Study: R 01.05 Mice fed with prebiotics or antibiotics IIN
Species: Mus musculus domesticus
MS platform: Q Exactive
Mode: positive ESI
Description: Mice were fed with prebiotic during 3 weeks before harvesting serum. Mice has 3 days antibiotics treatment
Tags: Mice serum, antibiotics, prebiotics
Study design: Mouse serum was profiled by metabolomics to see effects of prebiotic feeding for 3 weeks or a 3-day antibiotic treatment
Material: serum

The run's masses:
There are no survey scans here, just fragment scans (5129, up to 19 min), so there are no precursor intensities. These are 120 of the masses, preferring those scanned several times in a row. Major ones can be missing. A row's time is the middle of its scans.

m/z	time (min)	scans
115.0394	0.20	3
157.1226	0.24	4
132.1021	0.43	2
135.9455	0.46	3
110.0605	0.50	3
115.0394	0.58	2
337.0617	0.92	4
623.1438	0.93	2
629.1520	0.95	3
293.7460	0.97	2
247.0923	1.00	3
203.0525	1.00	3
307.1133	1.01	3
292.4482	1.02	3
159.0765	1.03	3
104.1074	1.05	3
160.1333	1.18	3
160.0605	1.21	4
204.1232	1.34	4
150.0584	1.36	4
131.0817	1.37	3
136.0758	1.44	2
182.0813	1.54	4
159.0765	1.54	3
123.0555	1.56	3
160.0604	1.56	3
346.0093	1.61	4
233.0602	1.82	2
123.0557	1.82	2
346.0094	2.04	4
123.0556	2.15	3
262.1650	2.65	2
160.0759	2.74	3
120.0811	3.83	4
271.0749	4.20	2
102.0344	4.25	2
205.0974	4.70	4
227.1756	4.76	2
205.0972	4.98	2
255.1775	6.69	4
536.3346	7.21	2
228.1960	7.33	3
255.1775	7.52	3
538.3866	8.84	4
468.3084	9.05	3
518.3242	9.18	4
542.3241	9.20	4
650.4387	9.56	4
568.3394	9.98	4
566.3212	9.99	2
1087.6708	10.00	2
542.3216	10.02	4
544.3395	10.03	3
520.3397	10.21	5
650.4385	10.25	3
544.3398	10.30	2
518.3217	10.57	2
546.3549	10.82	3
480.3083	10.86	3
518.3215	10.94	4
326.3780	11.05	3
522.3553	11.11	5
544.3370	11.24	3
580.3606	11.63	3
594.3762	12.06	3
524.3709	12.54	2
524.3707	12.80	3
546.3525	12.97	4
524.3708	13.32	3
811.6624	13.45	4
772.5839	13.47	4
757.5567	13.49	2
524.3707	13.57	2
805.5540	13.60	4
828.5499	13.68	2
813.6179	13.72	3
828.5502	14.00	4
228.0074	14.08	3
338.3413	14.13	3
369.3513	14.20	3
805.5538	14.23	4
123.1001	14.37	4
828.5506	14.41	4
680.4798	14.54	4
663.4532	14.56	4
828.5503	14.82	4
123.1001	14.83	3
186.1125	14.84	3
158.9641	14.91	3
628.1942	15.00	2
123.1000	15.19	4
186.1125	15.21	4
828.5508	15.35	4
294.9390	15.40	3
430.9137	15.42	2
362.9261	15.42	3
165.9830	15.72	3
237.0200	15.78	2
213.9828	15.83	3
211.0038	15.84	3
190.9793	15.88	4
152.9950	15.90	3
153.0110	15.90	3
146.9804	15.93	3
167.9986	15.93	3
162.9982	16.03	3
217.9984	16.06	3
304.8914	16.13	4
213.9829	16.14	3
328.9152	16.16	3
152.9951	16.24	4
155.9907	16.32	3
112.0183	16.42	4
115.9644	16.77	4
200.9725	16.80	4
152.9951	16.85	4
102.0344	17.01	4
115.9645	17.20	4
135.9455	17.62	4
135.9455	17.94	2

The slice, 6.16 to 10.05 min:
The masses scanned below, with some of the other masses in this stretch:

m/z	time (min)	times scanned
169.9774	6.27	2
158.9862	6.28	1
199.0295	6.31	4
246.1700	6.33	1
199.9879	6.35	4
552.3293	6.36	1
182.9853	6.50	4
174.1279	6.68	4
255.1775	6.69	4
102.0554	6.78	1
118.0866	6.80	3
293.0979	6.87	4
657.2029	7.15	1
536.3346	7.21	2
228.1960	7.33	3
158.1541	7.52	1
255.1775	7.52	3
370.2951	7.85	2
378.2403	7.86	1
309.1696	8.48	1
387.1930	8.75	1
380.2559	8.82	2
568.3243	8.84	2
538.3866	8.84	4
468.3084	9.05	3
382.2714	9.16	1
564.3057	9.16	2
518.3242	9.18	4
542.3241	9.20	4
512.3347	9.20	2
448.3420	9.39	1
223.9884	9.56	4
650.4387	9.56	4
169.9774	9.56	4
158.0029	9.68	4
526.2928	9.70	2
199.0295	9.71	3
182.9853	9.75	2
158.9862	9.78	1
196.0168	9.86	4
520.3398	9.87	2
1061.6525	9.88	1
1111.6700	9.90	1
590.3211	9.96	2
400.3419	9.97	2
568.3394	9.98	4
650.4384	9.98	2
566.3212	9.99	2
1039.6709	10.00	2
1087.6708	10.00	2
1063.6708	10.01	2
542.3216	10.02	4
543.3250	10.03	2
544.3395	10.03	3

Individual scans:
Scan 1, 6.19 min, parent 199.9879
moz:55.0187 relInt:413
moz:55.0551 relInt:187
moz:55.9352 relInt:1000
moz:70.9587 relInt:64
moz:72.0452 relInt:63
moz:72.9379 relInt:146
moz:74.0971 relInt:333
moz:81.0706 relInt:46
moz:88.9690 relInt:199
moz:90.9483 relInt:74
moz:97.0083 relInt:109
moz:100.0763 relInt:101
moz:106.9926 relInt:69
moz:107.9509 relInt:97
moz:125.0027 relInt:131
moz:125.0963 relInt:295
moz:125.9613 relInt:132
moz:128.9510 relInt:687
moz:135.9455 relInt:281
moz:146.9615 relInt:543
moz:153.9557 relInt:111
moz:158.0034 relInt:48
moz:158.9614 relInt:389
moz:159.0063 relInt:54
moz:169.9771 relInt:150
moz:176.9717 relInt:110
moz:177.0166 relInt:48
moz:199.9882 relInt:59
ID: Likely inorganic or metal-containing ion. Estimated probability 0.80.

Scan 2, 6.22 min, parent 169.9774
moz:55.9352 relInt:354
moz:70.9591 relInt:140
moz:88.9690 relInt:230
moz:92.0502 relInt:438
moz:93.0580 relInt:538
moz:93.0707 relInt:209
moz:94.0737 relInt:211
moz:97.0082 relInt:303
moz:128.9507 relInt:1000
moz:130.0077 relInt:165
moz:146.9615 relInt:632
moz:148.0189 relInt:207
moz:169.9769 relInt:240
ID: Likely inorganic or metal-containing ion. Estimated probability 0.80.

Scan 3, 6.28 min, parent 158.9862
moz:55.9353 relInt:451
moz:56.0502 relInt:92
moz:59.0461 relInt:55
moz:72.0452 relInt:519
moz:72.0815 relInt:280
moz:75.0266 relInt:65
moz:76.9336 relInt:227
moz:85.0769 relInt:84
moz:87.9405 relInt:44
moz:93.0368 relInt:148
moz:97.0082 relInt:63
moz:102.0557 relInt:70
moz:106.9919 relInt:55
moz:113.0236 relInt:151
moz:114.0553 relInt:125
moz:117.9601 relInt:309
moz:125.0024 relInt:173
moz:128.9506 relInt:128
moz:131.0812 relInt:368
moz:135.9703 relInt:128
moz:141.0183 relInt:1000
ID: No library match. No formula scored well.

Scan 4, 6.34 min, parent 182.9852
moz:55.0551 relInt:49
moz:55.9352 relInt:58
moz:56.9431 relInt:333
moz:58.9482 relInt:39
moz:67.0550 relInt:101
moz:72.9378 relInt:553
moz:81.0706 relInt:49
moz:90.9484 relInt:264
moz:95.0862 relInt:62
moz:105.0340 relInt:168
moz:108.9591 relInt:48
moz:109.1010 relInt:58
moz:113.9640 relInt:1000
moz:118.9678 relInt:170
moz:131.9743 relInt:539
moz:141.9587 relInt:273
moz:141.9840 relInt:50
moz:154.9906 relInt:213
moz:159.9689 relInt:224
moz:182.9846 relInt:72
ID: Likely inorganic or metal-containing ion. A better scan would help confirm this. Estimated probability 0.78.

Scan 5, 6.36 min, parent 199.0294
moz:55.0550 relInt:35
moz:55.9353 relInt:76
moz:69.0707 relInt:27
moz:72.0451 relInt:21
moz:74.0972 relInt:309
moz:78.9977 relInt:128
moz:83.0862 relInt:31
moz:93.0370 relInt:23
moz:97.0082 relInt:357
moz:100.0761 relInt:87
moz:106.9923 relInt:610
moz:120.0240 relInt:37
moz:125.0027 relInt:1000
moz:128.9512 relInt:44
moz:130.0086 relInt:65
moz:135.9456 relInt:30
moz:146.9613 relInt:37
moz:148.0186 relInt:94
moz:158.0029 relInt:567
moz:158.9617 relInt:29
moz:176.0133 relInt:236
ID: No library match. No formula scored well.

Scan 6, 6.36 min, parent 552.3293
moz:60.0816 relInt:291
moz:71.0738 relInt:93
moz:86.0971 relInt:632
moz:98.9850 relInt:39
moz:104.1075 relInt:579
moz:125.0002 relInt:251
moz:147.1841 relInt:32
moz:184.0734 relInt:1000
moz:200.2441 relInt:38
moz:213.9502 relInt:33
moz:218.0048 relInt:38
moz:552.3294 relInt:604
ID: A weak lead: LPC 18:2;O2, C26H50NO9P, [M+H]+. Estimated probability 0.90.
Peak formulas, by exact mass:
- 60.0816 C3H10N+
- 86.0971 C5H12N+
- 104.1075 C5H14NO+
- 125.0002 C2H6O4P+
- 184.0734 C5H15NO4P+
- 552.3294 C26H51NO9P+ (precursor)

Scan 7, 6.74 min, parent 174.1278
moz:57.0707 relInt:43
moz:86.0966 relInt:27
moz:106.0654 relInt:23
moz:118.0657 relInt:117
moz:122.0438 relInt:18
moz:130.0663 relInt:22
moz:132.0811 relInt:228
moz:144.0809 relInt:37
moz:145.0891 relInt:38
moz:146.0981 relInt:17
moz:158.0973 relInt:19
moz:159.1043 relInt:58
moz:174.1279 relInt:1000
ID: Level 2: 2,2,4-Trimethyl-1,2-dihydroquinoline | C12H15N | [M+H]+ | CC1=CC(C)(C)Nc2ccccc21. Class: Organoheterocyclic compounds / Quinolines and derivatives.
Peak formulas, by exact mass:
- 118.0657 C8H8N+ loss of C4H8
- 132.0811 C9H10N+ loss of C3H6
- 144.0809 C10H10N+ loss of C2H6
- 145.0891 C10H11N+•
- 158.0973 C11H12N+ loss of CH4
- 159.1043 C11H13N+•
- 174.1279 C12H16N+ (precursor)

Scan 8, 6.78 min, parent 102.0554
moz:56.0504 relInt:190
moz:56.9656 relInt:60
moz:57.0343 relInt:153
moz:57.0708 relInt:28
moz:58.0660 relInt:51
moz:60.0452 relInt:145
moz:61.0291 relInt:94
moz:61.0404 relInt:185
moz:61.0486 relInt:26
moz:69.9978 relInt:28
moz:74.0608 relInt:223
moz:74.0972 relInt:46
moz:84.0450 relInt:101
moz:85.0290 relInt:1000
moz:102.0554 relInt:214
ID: The ion is C4H8NO2+. Estimated probability 0.92.
Peak formulas, by exact mass:
- 56.0504 C3H6N+ loss of CH2O2
- 57.0343 C3H5O+ loss of CH3NO
- 58.0660 C3H8N+ loss of CO2
- 60.0452 C2H6NO+ loss of C2H2O
- 61.0291 C2H5O2+ loss of C2H3N
- 74.0608 C3H8NO+ loss of CO
- 84.0450 C4H6NO+ loss of H2O
- 85.0290 C4H5O2+ loss of NH3
- 102.0554 C4H8NO2+ (precursor)

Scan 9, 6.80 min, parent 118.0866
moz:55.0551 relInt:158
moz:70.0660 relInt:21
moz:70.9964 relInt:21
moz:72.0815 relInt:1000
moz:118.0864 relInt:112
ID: The ion is C5H12NO2+. Estimated probability 1.00. Class: Carboxylic acids and derivatives.
Peak formulas, by exact mass:
- 55.0551 C4H7+ loss of CH5NO2
- 72.0815 C4H10N+ loss of CH2O2
- 118.0864 C5H12NO2+ (precursor)

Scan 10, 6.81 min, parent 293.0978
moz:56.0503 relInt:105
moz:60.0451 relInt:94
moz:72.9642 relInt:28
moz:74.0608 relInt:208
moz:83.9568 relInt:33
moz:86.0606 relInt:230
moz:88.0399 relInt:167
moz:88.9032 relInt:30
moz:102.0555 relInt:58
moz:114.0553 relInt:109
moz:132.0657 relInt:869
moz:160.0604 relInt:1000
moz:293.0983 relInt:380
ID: Neutral formula C10H16N2O8 ([M+H]+); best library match EDTA, SMILES O=C(O)CN(CCN(CC(=O)O)CC(=O)O)CC(=O)O. Class: Organic acids and derivatives / Carboxylic acids and derivatives.
Peak formulas, by exact mass:
- 56.0503 C3H6N+
- 60.0451 C2H6NO+
- 74.0608 C3H8NO+
- 86.0606 C4H8NO+
- 88.0399 C3H6NO2+
- 102.0555 C4H8NO2+
- 114.0553 C5H8NO2+
- 132.0657 C5H10NO3+
- 160.0604 C6H10NO4+ (piece *CCN(CC(=O)O)CC(=O)O)
- 293.0983 C10H17N2O8+ (precursor)

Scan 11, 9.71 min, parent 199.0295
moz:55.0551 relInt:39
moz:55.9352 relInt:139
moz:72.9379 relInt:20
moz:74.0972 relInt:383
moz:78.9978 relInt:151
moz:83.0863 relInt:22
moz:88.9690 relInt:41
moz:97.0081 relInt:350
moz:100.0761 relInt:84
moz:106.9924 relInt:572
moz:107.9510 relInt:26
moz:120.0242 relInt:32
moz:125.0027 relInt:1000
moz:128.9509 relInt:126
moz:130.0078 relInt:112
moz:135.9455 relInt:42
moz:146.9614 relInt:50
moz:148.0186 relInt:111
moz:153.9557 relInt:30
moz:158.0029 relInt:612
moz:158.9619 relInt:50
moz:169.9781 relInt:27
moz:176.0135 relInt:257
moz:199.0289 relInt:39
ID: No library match. No formula scored well.

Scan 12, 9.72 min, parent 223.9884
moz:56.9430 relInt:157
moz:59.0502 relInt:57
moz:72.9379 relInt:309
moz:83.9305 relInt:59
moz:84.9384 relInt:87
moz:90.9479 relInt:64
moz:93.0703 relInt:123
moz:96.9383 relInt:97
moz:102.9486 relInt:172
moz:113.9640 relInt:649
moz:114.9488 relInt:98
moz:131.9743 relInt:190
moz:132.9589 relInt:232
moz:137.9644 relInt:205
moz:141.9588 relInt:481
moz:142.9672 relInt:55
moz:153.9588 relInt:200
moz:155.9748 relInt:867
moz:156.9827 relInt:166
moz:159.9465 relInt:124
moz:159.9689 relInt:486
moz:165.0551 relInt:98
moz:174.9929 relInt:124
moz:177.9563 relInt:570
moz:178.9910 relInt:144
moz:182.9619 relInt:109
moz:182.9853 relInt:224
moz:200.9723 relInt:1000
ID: Likely inorganic or metal-containing ion. Estimated probability 0.80.

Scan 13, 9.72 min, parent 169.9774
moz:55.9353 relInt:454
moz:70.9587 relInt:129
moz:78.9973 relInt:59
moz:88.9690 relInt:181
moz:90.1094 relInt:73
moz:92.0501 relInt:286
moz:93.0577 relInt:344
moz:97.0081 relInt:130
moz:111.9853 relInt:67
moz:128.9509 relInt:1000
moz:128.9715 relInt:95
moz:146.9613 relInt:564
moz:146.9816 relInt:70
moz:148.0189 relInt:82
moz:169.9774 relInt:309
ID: Likely inorganic or metal-containing ion. Estimated probability 0.80.

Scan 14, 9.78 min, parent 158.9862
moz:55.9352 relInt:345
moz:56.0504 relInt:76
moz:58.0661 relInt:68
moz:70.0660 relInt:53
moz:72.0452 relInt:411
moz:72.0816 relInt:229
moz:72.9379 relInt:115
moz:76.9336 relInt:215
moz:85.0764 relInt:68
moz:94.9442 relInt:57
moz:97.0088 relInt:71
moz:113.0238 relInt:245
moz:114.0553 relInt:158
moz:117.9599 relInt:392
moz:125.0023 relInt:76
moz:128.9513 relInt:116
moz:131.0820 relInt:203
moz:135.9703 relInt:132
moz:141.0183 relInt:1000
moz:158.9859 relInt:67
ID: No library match. No formula scored well.

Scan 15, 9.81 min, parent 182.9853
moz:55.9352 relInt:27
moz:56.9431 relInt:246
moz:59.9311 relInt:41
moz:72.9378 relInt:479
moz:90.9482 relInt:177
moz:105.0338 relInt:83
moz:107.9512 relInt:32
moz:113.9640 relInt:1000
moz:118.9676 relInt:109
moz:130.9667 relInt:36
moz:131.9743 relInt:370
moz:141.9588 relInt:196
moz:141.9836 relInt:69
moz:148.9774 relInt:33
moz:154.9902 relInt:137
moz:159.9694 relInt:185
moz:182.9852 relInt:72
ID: Likely inorganic or metal-containing ion. Estimated probability 0.80.

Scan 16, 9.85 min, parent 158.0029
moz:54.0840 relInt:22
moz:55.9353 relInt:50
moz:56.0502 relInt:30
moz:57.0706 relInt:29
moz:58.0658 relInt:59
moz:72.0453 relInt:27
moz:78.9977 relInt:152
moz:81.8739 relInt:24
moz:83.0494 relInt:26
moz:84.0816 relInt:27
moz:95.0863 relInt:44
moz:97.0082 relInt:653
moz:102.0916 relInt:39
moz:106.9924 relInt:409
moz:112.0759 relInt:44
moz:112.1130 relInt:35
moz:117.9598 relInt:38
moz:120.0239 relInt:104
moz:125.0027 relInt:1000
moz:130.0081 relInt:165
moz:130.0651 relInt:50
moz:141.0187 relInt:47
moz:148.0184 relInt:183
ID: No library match. No formula scored well. Losses from the precursor: CO to 130.0081.

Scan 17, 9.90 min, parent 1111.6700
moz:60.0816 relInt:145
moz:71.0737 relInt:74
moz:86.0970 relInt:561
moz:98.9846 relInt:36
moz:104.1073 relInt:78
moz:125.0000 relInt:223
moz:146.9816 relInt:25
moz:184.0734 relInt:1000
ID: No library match. No formula scored well. Fragments with one fitting formula: 104.1073 C5H14NO+, 86.0970 C5H12N+, 60.0816 C3H10N+.

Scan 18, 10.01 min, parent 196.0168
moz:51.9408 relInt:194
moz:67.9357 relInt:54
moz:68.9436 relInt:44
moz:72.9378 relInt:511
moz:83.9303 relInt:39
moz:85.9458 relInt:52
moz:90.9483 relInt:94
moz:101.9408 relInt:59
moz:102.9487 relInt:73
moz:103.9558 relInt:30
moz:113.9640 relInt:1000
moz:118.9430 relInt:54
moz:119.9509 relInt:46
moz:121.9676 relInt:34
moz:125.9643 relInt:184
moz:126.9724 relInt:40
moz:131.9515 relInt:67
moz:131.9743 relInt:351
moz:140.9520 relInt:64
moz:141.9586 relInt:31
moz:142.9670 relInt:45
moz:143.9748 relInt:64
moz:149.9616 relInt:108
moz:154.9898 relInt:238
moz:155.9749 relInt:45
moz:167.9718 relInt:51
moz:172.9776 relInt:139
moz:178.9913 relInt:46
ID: Likely inorganic or metal-containing ion. Estimated probability 0.80.

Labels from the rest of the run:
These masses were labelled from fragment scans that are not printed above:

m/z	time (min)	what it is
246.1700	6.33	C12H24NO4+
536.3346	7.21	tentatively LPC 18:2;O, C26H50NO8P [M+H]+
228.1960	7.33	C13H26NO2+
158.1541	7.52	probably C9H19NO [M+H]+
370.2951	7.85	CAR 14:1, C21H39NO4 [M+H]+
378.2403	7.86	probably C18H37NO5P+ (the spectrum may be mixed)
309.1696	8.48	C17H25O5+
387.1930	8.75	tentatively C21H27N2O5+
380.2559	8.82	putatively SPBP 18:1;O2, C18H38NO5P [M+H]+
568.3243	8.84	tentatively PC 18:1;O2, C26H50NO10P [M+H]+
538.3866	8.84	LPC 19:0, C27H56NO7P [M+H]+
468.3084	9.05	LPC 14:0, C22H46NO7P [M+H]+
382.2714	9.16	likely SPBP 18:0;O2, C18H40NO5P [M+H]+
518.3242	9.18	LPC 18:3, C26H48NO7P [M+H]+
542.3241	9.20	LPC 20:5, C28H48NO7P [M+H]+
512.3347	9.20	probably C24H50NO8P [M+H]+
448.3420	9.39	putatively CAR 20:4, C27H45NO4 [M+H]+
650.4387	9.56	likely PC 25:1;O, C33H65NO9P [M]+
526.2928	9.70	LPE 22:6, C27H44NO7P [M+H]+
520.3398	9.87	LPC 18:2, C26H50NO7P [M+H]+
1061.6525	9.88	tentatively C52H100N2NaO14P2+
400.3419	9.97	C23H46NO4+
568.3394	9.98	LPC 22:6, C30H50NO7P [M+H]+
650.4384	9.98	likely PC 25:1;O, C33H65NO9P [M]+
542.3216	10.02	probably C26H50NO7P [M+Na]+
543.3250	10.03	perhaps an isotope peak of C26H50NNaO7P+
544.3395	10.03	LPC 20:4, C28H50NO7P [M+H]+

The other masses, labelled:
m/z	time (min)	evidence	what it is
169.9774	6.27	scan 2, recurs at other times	probably an inorganic or metal-containing ion (perhaps background, or a peak's tail)
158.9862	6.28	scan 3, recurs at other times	no label (perhaps background, or a peak's tail)
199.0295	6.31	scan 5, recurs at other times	no label (perhaps background, or a peak's tail)
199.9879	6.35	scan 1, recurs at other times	probably an inorganic or metal-containing ion (perhaps background, or a peak's tail)
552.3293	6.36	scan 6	tentatively LPC 18:2;O2, C26H50NO9P [M+H]+
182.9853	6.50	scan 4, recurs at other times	probably an inorganic or metal-containing ion (perhaps background, or a peak's tail)
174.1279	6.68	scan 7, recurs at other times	putatively 2,2,4-Trimethyl-1,2-dihydroquinoline, C12H15N [M+H]+, usually a lab contaminant (perhaps background, or a peak's tail)
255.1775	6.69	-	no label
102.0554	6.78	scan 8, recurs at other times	C4H8NO2+ (perhaps background, or a peak's tail)
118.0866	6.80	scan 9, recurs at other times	C5H12NO2+ (perhaps background, or a peak's tail)
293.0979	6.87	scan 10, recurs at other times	putatively EDTA, C10H16N2O8 [M+H]+, usually a lab contaminant (perhaps background, or a peak's tail)
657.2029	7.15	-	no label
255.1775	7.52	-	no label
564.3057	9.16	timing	probably [M+Na]+ of the molecule that gives 542.3241 (LPC 20:5)
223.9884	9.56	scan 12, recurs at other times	probably an inorganic or metal-containing ion (perhaps background, or a peak's tail)
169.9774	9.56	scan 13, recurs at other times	probably an inorganic or metal-containing ion (perhaps background, or a peak's tail)
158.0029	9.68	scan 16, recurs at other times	no label (perhaps background, or a peak's tail)
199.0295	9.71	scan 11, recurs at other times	no label (perhaps background, or a peak's tail)
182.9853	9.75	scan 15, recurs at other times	probably an inorganic or metal-containing ion (perhaps background, or a peak's tail)
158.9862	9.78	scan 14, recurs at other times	no label (perhaps background, or a peak's tail)
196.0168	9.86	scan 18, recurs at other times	probably an inorganic or metal-containing ion (perhaps background, or a peak's tail)
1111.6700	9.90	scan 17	no label
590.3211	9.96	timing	probably [M+Na]+ of the molecule that gives 568.3394 (LPC 22:6)
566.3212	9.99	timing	probably [M+Na]+ of the molecule that gives 544.3395 (LPC 20:4)
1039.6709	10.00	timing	probably [2M+H]+ of the molecule that gives 542.3216 (C26H50NO7P)
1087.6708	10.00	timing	probably [2M+H]+ of the molecule that gives 544.3395 (LPC 20:4)
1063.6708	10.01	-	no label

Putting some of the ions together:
- At 9.20 min, 2 masses probably come from one molecule, LPC 20:5 (C28H48NO7P): 542.3241 [M+H]+ and 564.3057 [M+Na]+.
- At 9.98 min, 2 masses probably come from one molecule, LPC 22:6 (C30H50NO7P): 568.3394 [M+H]+ and 590.3211 [M+Na]+.
- At 10.02 min, 2 masses probably come from one molecule, C26H50NO7P: 542.3216 [M+Na]+ and 1039.6709 [2M+H]+.
- At 10.03 min, 3 masses probably come from one molecule, LPC 20:4 (C28H50NO7P): 544.3395 [M+H]+, 566.3212 [M+Na]+ and 1087.6708 [2M+H]+.